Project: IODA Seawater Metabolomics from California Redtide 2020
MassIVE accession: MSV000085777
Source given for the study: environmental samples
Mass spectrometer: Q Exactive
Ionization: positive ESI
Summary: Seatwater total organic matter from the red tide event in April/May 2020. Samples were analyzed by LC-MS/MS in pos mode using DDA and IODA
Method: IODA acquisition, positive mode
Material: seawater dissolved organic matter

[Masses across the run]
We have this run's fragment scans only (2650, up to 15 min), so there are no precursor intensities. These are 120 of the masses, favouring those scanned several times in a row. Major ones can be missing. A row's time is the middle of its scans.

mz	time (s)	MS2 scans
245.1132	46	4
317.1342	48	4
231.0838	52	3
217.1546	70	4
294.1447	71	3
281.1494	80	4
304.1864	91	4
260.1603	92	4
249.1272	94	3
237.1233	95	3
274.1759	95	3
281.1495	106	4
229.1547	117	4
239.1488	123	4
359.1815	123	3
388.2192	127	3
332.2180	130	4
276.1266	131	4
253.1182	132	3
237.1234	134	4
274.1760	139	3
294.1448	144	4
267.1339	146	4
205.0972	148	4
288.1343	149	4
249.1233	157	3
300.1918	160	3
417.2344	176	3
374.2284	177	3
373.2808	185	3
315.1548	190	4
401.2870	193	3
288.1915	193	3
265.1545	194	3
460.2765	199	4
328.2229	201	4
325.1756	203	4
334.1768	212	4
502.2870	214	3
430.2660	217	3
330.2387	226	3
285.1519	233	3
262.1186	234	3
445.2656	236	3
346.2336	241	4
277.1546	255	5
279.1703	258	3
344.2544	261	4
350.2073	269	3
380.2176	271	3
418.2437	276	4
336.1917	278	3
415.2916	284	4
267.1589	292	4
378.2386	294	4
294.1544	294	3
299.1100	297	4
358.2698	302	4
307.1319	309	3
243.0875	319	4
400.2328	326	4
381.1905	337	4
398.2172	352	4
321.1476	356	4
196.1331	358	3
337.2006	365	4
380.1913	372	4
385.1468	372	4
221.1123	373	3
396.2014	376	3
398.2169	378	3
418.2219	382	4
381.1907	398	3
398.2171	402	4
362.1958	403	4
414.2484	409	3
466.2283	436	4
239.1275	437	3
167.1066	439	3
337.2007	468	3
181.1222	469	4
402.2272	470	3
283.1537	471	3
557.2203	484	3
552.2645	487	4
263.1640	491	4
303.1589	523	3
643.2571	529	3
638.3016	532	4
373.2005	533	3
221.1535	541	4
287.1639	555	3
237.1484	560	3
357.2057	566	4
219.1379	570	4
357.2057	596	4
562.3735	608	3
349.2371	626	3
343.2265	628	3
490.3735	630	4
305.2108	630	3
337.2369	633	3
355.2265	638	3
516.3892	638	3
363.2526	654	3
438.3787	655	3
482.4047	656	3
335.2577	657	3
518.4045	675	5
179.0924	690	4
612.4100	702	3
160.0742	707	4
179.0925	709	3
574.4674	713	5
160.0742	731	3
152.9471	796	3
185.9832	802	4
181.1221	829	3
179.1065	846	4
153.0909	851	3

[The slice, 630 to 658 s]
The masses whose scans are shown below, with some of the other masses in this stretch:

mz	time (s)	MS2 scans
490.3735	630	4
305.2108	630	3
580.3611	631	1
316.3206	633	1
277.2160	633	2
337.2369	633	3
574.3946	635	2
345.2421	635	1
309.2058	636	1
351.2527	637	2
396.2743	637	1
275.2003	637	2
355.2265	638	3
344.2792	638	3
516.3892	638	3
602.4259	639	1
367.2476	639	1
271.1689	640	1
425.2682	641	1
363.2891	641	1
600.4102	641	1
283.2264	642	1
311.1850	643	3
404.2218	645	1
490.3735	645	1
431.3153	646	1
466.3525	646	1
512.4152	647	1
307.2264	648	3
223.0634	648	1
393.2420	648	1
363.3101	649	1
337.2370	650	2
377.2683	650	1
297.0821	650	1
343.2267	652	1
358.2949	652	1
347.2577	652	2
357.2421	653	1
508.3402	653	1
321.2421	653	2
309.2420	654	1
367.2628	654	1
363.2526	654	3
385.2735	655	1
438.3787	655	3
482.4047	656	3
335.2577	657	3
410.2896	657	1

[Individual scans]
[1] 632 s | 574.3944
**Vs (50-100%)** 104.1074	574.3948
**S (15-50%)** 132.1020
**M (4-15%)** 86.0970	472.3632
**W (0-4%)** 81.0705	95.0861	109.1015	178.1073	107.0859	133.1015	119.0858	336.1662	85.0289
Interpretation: Candidate ion formulas, none certain: C30H56NO9+, score 0.81. Assuming C30H56NO9+: assigned ions: 472.3632 C26H50NO6+, 132.1020 C6H14NO2+, 104.1074 C5H14NO+, 86.0970 C5H12N+.

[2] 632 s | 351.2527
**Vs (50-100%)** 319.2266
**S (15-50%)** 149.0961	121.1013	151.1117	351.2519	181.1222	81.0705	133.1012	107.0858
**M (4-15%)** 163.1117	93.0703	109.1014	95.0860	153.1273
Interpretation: C21H35O4+; most likely C21H34O4 as [M+H]+. No structure assigned.
Assigned peaks: 351.2519 = C21H35O4+ (precursor) | 319.2266 = C20H31O3+ loss of CH4O | 181.1222 = C11H17O2+ | 163.1117 = C11H15O+ | 153.1273 = C10H17O+ | 151.1117 = C10H15O+ | 149.0961 = C10H13O+ | 109.1014 = C8H13+ | 107.0858 = C8H11+ | 95.0860 = C7H11+ | 93.0703 = C7H9+ | 81.0705 = C6H9+

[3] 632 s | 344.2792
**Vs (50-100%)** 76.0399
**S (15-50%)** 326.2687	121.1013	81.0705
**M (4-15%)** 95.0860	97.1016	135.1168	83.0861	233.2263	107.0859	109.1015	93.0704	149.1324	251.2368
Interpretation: Composition C19H38NO4+; not identified further. Likely class: Carboxylic acids and derivatives.
Assigned peaks: 326.2687 = C19H36NO3+ loss of H2O | 251.2368 = C17H31O+ loss of C2H7NO3 | 233.2263 = C17H29+ | 149.1324 = C11H17+ | 135.1168 = C10H15+ | 109.1015 = C8H13+ | 107.0859 = C8H11+ | 97.1016 = C7H13+ | 95.0860 = C7H11+ | 93.0704 = C7H9+ | 83.0861 = C6H11+ | 81.0705 = C6H9+ | 76.0399 = C2H6NO2+

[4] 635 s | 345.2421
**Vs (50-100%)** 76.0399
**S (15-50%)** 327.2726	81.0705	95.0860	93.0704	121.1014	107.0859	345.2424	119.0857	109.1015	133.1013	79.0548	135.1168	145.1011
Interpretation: Composition C22H33O3+; not identified further.
Assigned peaks: 345.2424 = C22H33O3+ (precursor) | 135.1168 = C10H15+ | 119.0857 = C9H11+ | 109.1015 = C8H13+ | 107.0859 = C8H11+ | 95.0860 = C7H11+ | 93.0704 = C7H9+ | 81.0705 = C6H9+ | 79.0548 = C6H7+

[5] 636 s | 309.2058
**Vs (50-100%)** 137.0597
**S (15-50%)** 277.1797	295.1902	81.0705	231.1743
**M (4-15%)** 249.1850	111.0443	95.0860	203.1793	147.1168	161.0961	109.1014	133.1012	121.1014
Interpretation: Composition C18H29O4+; not identified further.
Assigned peaks: 295.1902 = C17H27O4+ loss of CH2 | 277.1797 = C17H25O3+ loss of CH4O | 249.1850 = C16H25O2+ loss of C2H4O2 | 231.1743 = C16H23O+ loss of C2H6O3 | 203.1793 = C15H23+ | 161.0961 = C11H13O+ | 147.1168 = C11H15+ | 137.0597 = C8H9O2+ | 111.0443 = C6H7O2+ | 109.1014 = C8H13+ | 95.0860 = C7H11+ | 81.0705 = C6H9+

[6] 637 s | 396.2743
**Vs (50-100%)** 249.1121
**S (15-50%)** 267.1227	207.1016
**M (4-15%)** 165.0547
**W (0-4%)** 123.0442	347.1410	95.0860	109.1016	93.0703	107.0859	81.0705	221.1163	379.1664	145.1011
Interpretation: Best ion formula, uncertain: C22H38NO5+. Much of the strong signal is not assigned to this ion.

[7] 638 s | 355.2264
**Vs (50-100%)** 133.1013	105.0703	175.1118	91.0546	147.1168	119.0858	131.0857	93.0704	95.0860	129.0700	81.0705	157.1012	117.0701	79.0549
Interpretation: Composition C23H31O3+; not identified further.
Assigned peaks: 175.1118 = C12H15O+ | 157.1012 = C12H13+ | 147.1168 = C11H15+ | 129.0700 = C10H9+ | 119.0858 = C9H11+ | 117.0701 = C9H9+ | 105.0703 = C8H9+ | 95.0860 = C7H11+ | 93.0704 = C7H9+ | 91.0546 = C7H7+ | 81.0705 = C6H9+ | 79.0549 = C6H7+

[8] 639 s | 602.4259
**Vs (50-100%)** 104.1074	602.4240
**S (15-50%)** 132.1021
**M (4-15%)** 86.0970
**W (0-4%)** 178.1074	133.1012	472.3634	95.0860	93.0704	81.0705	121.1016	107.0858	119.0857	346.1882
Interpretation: Fragments with one fitting formula: 132.1021 C6H14NO2+, 104.1074 C5H14NO+. Commonly read as 104.1074 (choline), though other structures fit. Candidate ion formulas, none certain: C32H60NO9+, score 0.81.

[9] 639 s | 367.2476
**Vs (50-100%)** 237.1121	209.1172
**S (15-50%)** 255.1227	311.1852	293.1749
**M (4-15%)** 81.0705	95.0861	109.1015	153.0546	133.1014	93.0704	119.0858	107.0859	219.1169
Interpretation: Best ion formula, uncertain: C21H35O5+.
Assigned peaks: 311.1852 = C17H27O5+ loss of C4H8 | 293.1749 = C17H25O4+ loss of C4H10O | 255.1227 = C13H19O5+ | 237.1121 = C13H17O4+ | 209.1172 = C12H17O3+ | 153.0546 = C8H9O3+ | 119.0858 = C9H11+ | 109.1015 = C8H13+ | 107.0859 = C8H11+ | 95.0861 = C7H11+ | 93.0704 = C7H9+ | 81.0705 = C6H9+

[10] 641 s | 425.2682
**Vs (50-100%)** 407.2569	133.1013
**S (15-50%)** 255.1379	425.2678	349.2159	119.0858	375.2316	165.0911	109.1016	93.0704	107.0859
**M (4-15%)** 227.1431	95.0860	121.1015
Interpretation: Composition C27H37O4+; not identified further.
Assigned peaks: 425.2678 = C27H37O4+ (precursor) | 375.2316 = C26H31O2+ | 349.2159 = C24H29O2+ loss of C3H8O2 | 255.1379 = C17H19O2+ | 227.1431 = C16H19O+ | 165.0911 = C10H13O2+ | 119.0858 = C9H11+ | 109.1016 = C8H13+ | 107.0859 = C8H11+ | 95.0860 = C7H11+ | 93.0704 = C7H9+

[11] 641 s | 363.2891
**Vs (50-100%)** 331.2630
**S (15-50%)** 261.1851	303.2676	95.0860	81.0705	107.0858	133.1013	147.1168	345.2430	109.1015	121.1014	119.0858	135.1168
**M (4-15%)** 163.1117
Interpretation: Composition C23H39O3+; not identified further.
Assigned peaks: 331.2630 = C22H35O2+ loss of CH4O | 303.2676 = C21H35O+ loss of C2H4O2 | 261.1851 = C17H25O2+ | 163.1117 = C11H15O+ | 147.1168 = C11H15+ | 135.1168 = C10H15+ | 119.0858 = C9H11+ | 109.1015 = C8H13+ | 107.0858 = C8H11+ | 95.0860 = C7H11+ | 81.0705 = C6H9+

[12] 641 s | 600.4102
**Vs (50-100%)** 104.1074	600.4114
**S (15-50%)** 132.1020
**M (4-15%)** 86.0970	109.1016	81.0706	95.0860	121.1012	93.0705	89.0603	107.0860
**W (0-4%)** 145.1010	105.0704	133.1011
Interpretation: Candidate ion formulas, none certain: C32H58NO9+, score 0.76. Assuming C32H58NO9+: fragment formulas: 109.1016 C8H13+, 107.0860 C8H11+, 95.0860 C7H11+, 93.0705 C7H9+, 81.0706 C6H9+.

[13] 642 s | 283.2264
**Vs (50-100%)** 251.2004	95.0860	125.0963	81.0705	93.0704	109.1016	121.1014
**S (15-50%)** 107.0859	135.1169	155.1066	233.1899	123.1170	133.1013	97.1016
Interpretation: Tentatively the lipid FA 16:2;O methyl ester (C17H30O3, [M+H]+).
Assigned peaks: 251.2004 = C16H27O2+ loss of CH4O | 233.1899 = C16H25O+ | 155.1066 = C9H15O2+ | 135.1169 = C10H15+ | 125.0963 = C8H13O+ | 123.1170 = C9H15+ | 109.1016 = C8H13+ | 107.0859 = C8H11+ | 97.1016 = C7H13+ | 95.0860 = C7H11+ | 93.0704 = C7H9+ | 81.0705 = C6H9+

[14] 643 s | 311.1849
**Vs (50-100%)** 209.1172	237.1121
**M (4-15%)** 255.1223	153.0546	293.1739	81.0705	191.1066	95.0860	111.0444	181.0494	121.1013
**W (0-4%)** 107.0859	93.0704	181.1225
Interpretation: Best ion formula, uncertain: C17H27O5+.
Assigned peaks: 255.1223 = C13H19O5+ loss of C4H8 | 237.1121 = C13H17O4+ loss of C4H10O | 209.1172 = C12H17O3+ | 191.1066 = C12H15O2+ | 181.0494 = C9H9O4+ | 153.0546 = C8H9O3+ | 111.0444 = C6H7O2+ | 95.0860 = C7H11+ | 81.0705 = C6H9+

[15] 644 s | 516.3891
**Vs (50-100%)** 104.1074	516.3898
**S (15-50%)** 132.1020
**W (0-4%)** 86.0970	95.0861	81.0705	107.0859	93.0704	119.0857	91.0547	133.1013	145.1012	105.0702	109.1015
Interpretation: [M+H]+ of C28H53NO7; a weak lead is LDGCC 18:1, CCCCCCCCC=CCCCCCCCC(=O)OCC(O)COC(OCC[N+](C)(C)C)C(=O)[O-] or something close to it. A better scan would help confirm this.
Assigned peaks: 516.3898 = C28H54NO7+ (precursor) | 132.1020 = C6H14NO2+ | 104.1074 = C5H14NO+

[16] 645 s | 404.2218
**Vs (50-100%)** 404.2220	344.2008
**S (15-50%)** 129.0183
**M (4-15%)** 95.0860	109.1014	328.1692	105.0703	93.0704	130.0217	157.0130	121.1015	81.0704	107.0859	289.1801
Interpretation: Best ion formula, uncertain: C26H30NO3+.
Assigned peaks: 404.2220 = C26H30NO3+ (precursor) | 344.2008 = C24H26NO+ loss of C2H4O2 | 328.1692 = C23H22NO+ loss of C3H8O2 | 289.1801 = C18H25O3+ | 109.1014 = C8H13+ | 107.0859 = C8H11+ | 105.0703 = C8H9+ | 95.0860 = C7H11+ | 93.0704 = C7H9+ | 81.0704 = C6H9+

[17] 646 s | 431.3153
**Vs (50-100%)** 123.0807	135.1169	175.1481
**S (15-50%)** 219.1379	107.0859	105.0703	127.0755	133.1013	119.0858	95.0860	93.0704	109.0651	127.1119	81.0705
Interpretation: Composition C27H43O4+; not identified further.
Assigned peaks: 219.1379 = C14H19O2+ | 175.1481 = C13H19+ | 135.1169 = C10H15+ | 127.1119 = C8H15O+ | 127.0755 = C7H11O2+ | 119.0858 = C9H11+ | 109.0651 = C7H9O+ | 107.0859 = C8H11+ | 105.0703 = C8H9+ | 95.0860 = C7H11+ | 93.0704 = C7H9+ | 81.0705 = C6H9+

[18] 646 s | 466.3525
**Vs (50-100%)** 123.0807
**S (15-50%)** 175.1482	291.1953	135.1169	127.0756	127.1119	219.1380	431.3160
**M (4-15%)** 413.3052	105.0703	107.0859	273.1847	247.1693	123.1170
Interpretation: Best ion formula, uncertain: C27H48NO5+.
Assigned peaks: 431.3160 = C27H43O4+ loss of H2O + NH3 | 413.3052 = C27H41O3+ loss of 2 H2O + NH3 | 291.1953 = C18H27O3+ | 247.1693 = C16H23O2+ | 219.1380 = C14H19O2+ | 175.1482 = C13H19+ | 135.1169 = C10H15+ | 127.1119 = C8H15O+ | 127.0756 = C7H11O2+ | 123.1170 = C9H15+ | 107.0859 = C8H11+ | 105.0703 = C8H9+

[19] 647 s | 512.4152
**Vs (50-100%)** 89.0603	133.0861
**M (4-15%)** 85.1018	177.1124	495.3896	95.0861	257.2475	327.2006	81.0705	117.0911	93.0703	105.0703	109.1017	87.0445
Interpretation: [M+NH4]+ of C26H54O8; a weak lead is Dodecylheptaglycol, CCCCCCCCCCCCOCCOCCOCCOCCOCCOCCOCCO or something close to it. Likely class: Organooxygen compounds.
Assigned peaks: 495.3896 = C26H55O8+ loss of NH3 | 327.2006 = C14H31O8+ | 257.2475 = C16H33O2+ | 177.1124 = C8H17O4+ | 117.0911 = C6H13O2+ | 109.1017 = C8H13+ | 105.0703 = C8H9+ | 95.0861 = C7H11+ | 93.0703 = C7H9+ | 89.0603 = C4H9O2+ | 87.0445 = C4H7O2+ | 85.1018 = C6H13+ | 81.0705 = C6H9+

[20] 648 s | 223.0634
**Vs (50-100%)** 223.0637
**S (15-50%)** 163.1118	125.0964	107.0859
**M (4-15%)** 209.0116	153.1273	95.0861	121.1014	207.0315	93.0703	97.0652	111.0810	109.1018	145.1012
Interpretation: Fragments with one fitting formula: 125.0964 C8H13O+, 111.0810 C7H11O+, 107.0859 C8H11+, 97.0652 C6H9O+, 95.0861 C7H11+, 93.0703 C7H9+.

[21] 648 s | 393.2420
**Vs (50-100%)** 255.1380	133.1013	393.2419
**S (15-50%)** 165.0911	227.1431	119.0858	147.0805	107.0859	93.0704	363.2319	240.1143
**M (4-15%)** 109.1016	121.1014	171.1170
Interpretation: Composition C26H33O3+; not identified further.
Assigned peaks: 393.2419 = C26H33O3+ (precursor) | 363.2319 = C25H31O2+ loss of CH2O | 255.1380 = C17H19O2+ | 240.1143 = C16H16O2+• | 227.1431 = C16H19O+ | 171.1170 = C13H15+ | 165.0911 = C10H13O2+ | 147.0805 = C10H11O+ | 119.0858 = C9H11+ | 109.1016 = C8H13+ | 107.0859 = C8H11+ | 93.0704 = C7H9+

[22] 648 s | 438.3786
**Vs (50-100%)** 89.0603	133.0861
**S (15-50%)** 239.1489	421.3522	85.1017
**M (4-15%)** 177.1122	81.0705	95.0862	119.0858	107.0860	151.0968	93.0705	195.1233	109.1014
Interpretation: C23H52NO6+; most likely C23H48O6 as [M+NH4]+. No structure assigned. Likely class: Organooxygen compounds.
Assigned peaks: 421.3522 = C23H49O6+ loss of NH3 | 239.1489 = C10H23O6+ | 195.1233 = C8H19O5+ | 151.0968 = C6H15O4+ | 119.0858 = C9H11+ | 109.1014 = C8H13+ | 107.0860 = C8H11+ | 95.0862 = C7H11+ | 93.0705 = C7H9+ | 85.1017 = C6H13+ | 81.0705 = C6H9+

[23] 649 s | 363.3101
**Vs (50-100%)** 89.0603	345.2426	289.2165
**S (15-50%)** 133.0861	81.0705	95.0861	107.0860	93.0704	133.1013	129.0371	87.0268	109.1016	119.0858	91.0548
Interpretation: Likely 3,6,9,12-Tetraoxatetracosan-1-ol, CCCCCCCCCCCCOCCOCCOCCOCCO or a close isomer (C20H42O5, [M+H]+).
Candidates for C20H42O5 [M+H]+, with the chance of each: 3,6,9,12-Tetraoxatetracosan-1-ol, CCCCCCCCCCCCOCCOCCOCCOCCO, p=42% | none of these, p=58%
Assigned peaks: 119.0858 = C9H11+ | 109.1016 = C8H13+ | 107.0860 = C8H11+ | 95.0861 = C7H11+ | 93.0704 = C7H9+ | 91.0548 = C7H7+ | 81.0705 = C6H9+

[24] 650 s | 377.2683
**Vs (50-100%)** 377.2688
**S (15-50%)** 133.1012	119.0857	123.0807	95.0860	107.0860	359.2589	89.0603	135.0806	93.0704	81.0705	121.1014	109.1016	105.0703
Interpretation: C23H37O4+; most likely C23H36O4 as [M+H]+. No structure assigned.
Assigned peaks: 377.2688 = C23H37O4+ (precursor) | 359.2589 = C23H35O3+ loss of H2O | 119.0857 = C9H11+ | 109.1016 = C8H13+ | 107.0860 = C8H11+ | 105.0703 = C8H9+ | 95.0860 = C7H11+ | 93.0704 = C7H9+ | 81.0705 = C6H9+

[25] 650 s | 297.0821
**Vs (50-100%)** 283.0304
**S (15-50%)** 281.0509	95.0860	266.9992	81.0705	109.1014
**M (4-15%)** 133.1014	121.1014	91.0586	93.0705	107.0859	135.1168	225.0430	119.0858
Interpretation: Likely metal adduct ion.

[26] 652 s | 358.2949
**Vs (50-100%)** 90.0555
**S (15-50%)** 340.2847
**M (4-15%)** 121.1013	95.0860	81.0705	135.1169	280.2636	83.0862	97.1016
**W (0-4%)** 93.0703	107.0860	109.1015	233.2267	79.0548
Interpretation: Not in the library, but it fragments like 2-(3-hydroxyheptadecanamido)acetic acid (CCCCCCCCCCCCCCC(O)CC(=O)NCC(=O)O) offset by +14.0157 = +CH2. Ion C20H40NO4+, neutral C20H39NO4. Probably one more CH2 (methylated form or homolog); the site is not known. The link is tentative.
Assigned peaks: 340.2847 = C20H38NO3+ loss of H2O | 280.2636 = C18H34NO+ loss of C2H6O3 | 233.2267 = C17H29+ | 135.1169 = C10H15+ | 109.1015 = C8H13+ | 107.0860 = C8H11+ | 97.1016 = C7H13+ | 95.0860 = C7H11+ | 93.0703 = C7H9+ | 90.0555 = C3H8NO2+ | 83.0862 = C6H11+ | 81.0705 = C6H9+ | 79.0548 = C6H7+

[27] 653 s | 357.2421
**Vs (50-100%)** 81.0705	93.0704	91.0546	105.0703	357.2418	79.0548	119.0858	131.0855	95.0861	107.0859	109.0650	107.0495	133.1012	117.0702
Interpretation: Composition C23H33O3+; not identified further.
Assigned peaks: 357.2418 = C23H33O3+ (precursor) | 119.0858 = C9H11+ | 117.0702 = C9H9+ | 109.0650 = C7H9O+ | 107.0859 = C8H11+ | 107.0495 = C7H7O+ | 105.0703 = C8H9+ | 95.0861 = C7H11+ | 93.0704 = C7H9+ | 91.0546 = C7H7+ | 81.0705 = C6H9+ | 79.0548 = C6H7+

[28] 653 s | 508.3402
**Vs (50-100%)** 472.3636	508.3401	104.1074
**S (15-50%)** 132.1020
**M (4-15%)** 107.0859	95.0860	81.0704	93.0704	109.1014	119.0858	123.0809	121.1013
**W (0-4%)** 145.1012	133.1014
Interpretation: Losses from the precursor: HCl to 472.3636. Fragments with one fitting formula: 132.1020 C6H14NO2+, 109.1014 C8H13+, 107.0859 C8H11+, 104.1074 C5H14NO+, 95.0860 C7H11+, 93.0704 C7H9+, 81.0704 C6H9+. Commonly read as 104.1074 (choline), though other structures fit.

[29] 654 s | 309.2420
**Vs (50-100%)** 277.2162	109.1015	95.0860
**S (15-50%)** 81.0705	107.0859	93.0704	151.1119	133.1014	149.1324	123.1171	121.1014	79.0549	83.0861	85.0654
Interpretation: Composition C19H33O3+; not identified further. Likely class: Fatty Acyls. Possibly formed in the source.
Assigned peaks: 277.2162 = C18H29O2+ loss of CH4O | 151.1119 = C10H15O+ | 149.1324 = C11H17+ | 123.1171 = C9H15+ | 109.1015 = C8H13+ | 107.0859 = C8H11+ | 95.0860 = C7H11+ | 93.0704 = C7H9+ | 85.0654 = C5H9O+ | 83.0861 = C6H11+ | 81.0705 = C6H9+ | 79.0549 = C6H7+

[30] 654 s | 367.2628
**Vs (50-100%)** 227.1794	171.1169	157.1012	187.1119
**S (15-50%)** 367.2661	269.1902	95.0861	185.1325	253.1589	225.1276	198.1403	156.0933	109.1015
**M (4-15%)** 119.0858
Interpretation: Best ion formula, uncertain: C25H35O2+.
Assigned peaks: 367.2661 = C25H35O2+ (precursor) | 269.1902 = C19H25O+ loss of C6H10O | 253.1589 = C18H21O+ | 227.1794 = C17H23+ | 225.1276 = C16H17O+ | 198.1403 = C15H18+• | 187.1119 = C13H15O+ | 185.1325 = C14H17+ | 171.1169 = C13H15+ | 157.1012 = C12H13+ | 156.0933 = C12H12+• | 119.0858 = C9H11+ | 109.1015 = C8H13+ | 95.0861 = C7H11+

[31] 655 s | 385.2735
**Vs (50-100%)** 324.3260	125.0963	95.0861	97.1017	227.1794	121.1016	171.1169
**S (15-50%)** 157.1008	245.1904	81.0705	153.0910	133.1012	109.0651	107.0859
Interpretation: Composition C25H37O3+; not identified further.
Assigned peaks: 245.1904 = C17H25O+ | 227.1794 = C17H23+ | 171.1169 = C13H15+ | 157.1008 = C12H13+ | 153.0910 = C9H13O2+ | 125.0963 = C8H13O+ | 109.0651 = C7H9O+ | 107.0859 = C8H11+ | 97.1017 = C7H13+ | 95.0861 = C7H11+ | 81.0705 = C6H9+

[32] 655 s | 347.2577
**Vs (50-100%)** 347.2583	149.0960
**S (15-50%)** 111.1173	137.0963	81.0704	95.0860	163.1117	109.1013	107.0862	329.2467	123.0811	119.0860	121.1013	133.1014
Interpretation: Composition C22H35O3+; not identified further.
Assigned peaks: 347.2583 = C22H35O3+ (precursor) | 329.2467 = C22H33O2+ loss of H2O | 163.1117 = C11H15O+ | 149.0960 = C10H13O+ | 137.0963 = C9H13O+ | 119.0860 = C9H11+ | 111.1173 = C8H15+ | 109.1013 = C8H13+ | 107.0862 = C8H11+ | 95.0860 = C7H11+ | 81.0704 = C6H9+

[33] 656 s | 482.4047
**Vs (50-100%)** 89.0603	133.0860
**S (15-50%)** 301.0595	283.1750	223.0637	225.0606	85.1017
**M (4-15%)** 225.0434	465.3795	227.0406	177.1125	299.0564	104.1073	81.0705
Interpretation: C25H56NO7+; most likely C25H52O7 as [M+NH4]+. No structure assigned. Likely class: Organooxygen compounds. A better scan would help confirm this.
Assigned peaks: 465.3795 = C25H53O7+ loss of NH3 | 283.1750 = C12H27O7+ | 85.1017 = C6H13+ | 81.0705 = C6H9+

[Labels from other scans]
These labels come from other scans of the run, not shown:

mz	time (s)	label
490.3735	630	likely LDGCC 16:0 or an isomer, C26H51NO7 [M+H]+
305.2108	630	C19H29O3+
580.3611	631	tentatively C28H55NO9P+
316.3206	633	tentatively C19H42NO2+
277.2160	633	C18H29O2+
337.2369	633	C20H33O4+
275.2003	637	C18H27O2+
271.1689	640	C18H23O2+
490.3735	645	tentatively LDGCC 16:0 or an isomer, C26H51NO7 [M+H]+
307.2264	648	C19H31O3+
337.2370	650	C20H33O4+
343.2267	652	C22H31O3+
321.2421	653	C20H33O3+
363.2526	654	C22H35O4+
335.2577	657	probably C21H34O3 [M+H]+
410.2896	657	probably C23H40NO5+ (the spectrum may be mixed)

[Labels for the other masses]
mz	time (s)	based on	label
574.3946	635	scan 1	unknown
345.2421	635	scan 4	C22H33O3+
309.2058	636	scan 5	C18H29O4+
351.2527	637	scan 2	probably C21H34O4 [M+H]+
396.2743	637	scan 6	tentatively C22H38NO5+ (the spectrum may be mixed)
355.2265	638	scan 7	C23H31O3+
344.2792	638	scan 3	C19H38NO4+
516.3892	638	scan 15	tentatively LDGCC 18:1 or an isomer, C28H53NO7 [M+H]+
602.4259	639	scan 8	unknown
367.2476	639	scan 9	tentatively C21H35O5+
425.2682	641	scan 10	C27H37O4+
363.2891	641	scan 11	C23H39O3+
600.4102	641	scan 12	unknown
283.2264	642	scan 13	tentatively FA 16:2;O methyl ester, C17H30O3 [M+H]+
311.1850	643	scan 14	tentatively C17H27O5+
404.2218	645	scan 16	tentatively C26H30NO3+
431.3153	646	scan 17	C27H43O4+
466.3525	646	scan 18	tentatively C27H48NO5+
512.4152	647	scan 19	tentatively Dodecylheptaglycol or an isomer, C26H54O8 [M+NH4]+, usually a lab contaminant
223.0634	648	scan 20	unknown
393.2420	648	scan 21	C26H33O3+
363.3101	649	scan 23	likely 3,6,9,12-Tetraoxatetracosan-1-ol or an isomer, C20H42O5 [M+H]+, usually a lab contaminant
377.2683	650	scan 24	probably C23H36O4 [M+H]+
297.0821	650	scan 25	probably a metal adduct ion
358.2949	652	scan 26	C20H40NO4+
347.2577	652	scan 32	C22H35O3+
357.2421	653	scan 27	C23H33O3+
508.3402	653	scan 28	unknown
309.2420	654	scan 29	C19H33O3+
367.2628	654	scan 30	tentatively C25H35O2+
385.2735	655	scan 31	C25H37O3+
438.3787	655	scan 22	probably C23H48O6 [M+NH4]+
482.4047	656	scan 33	probably C25H52O7 [M+NH4]+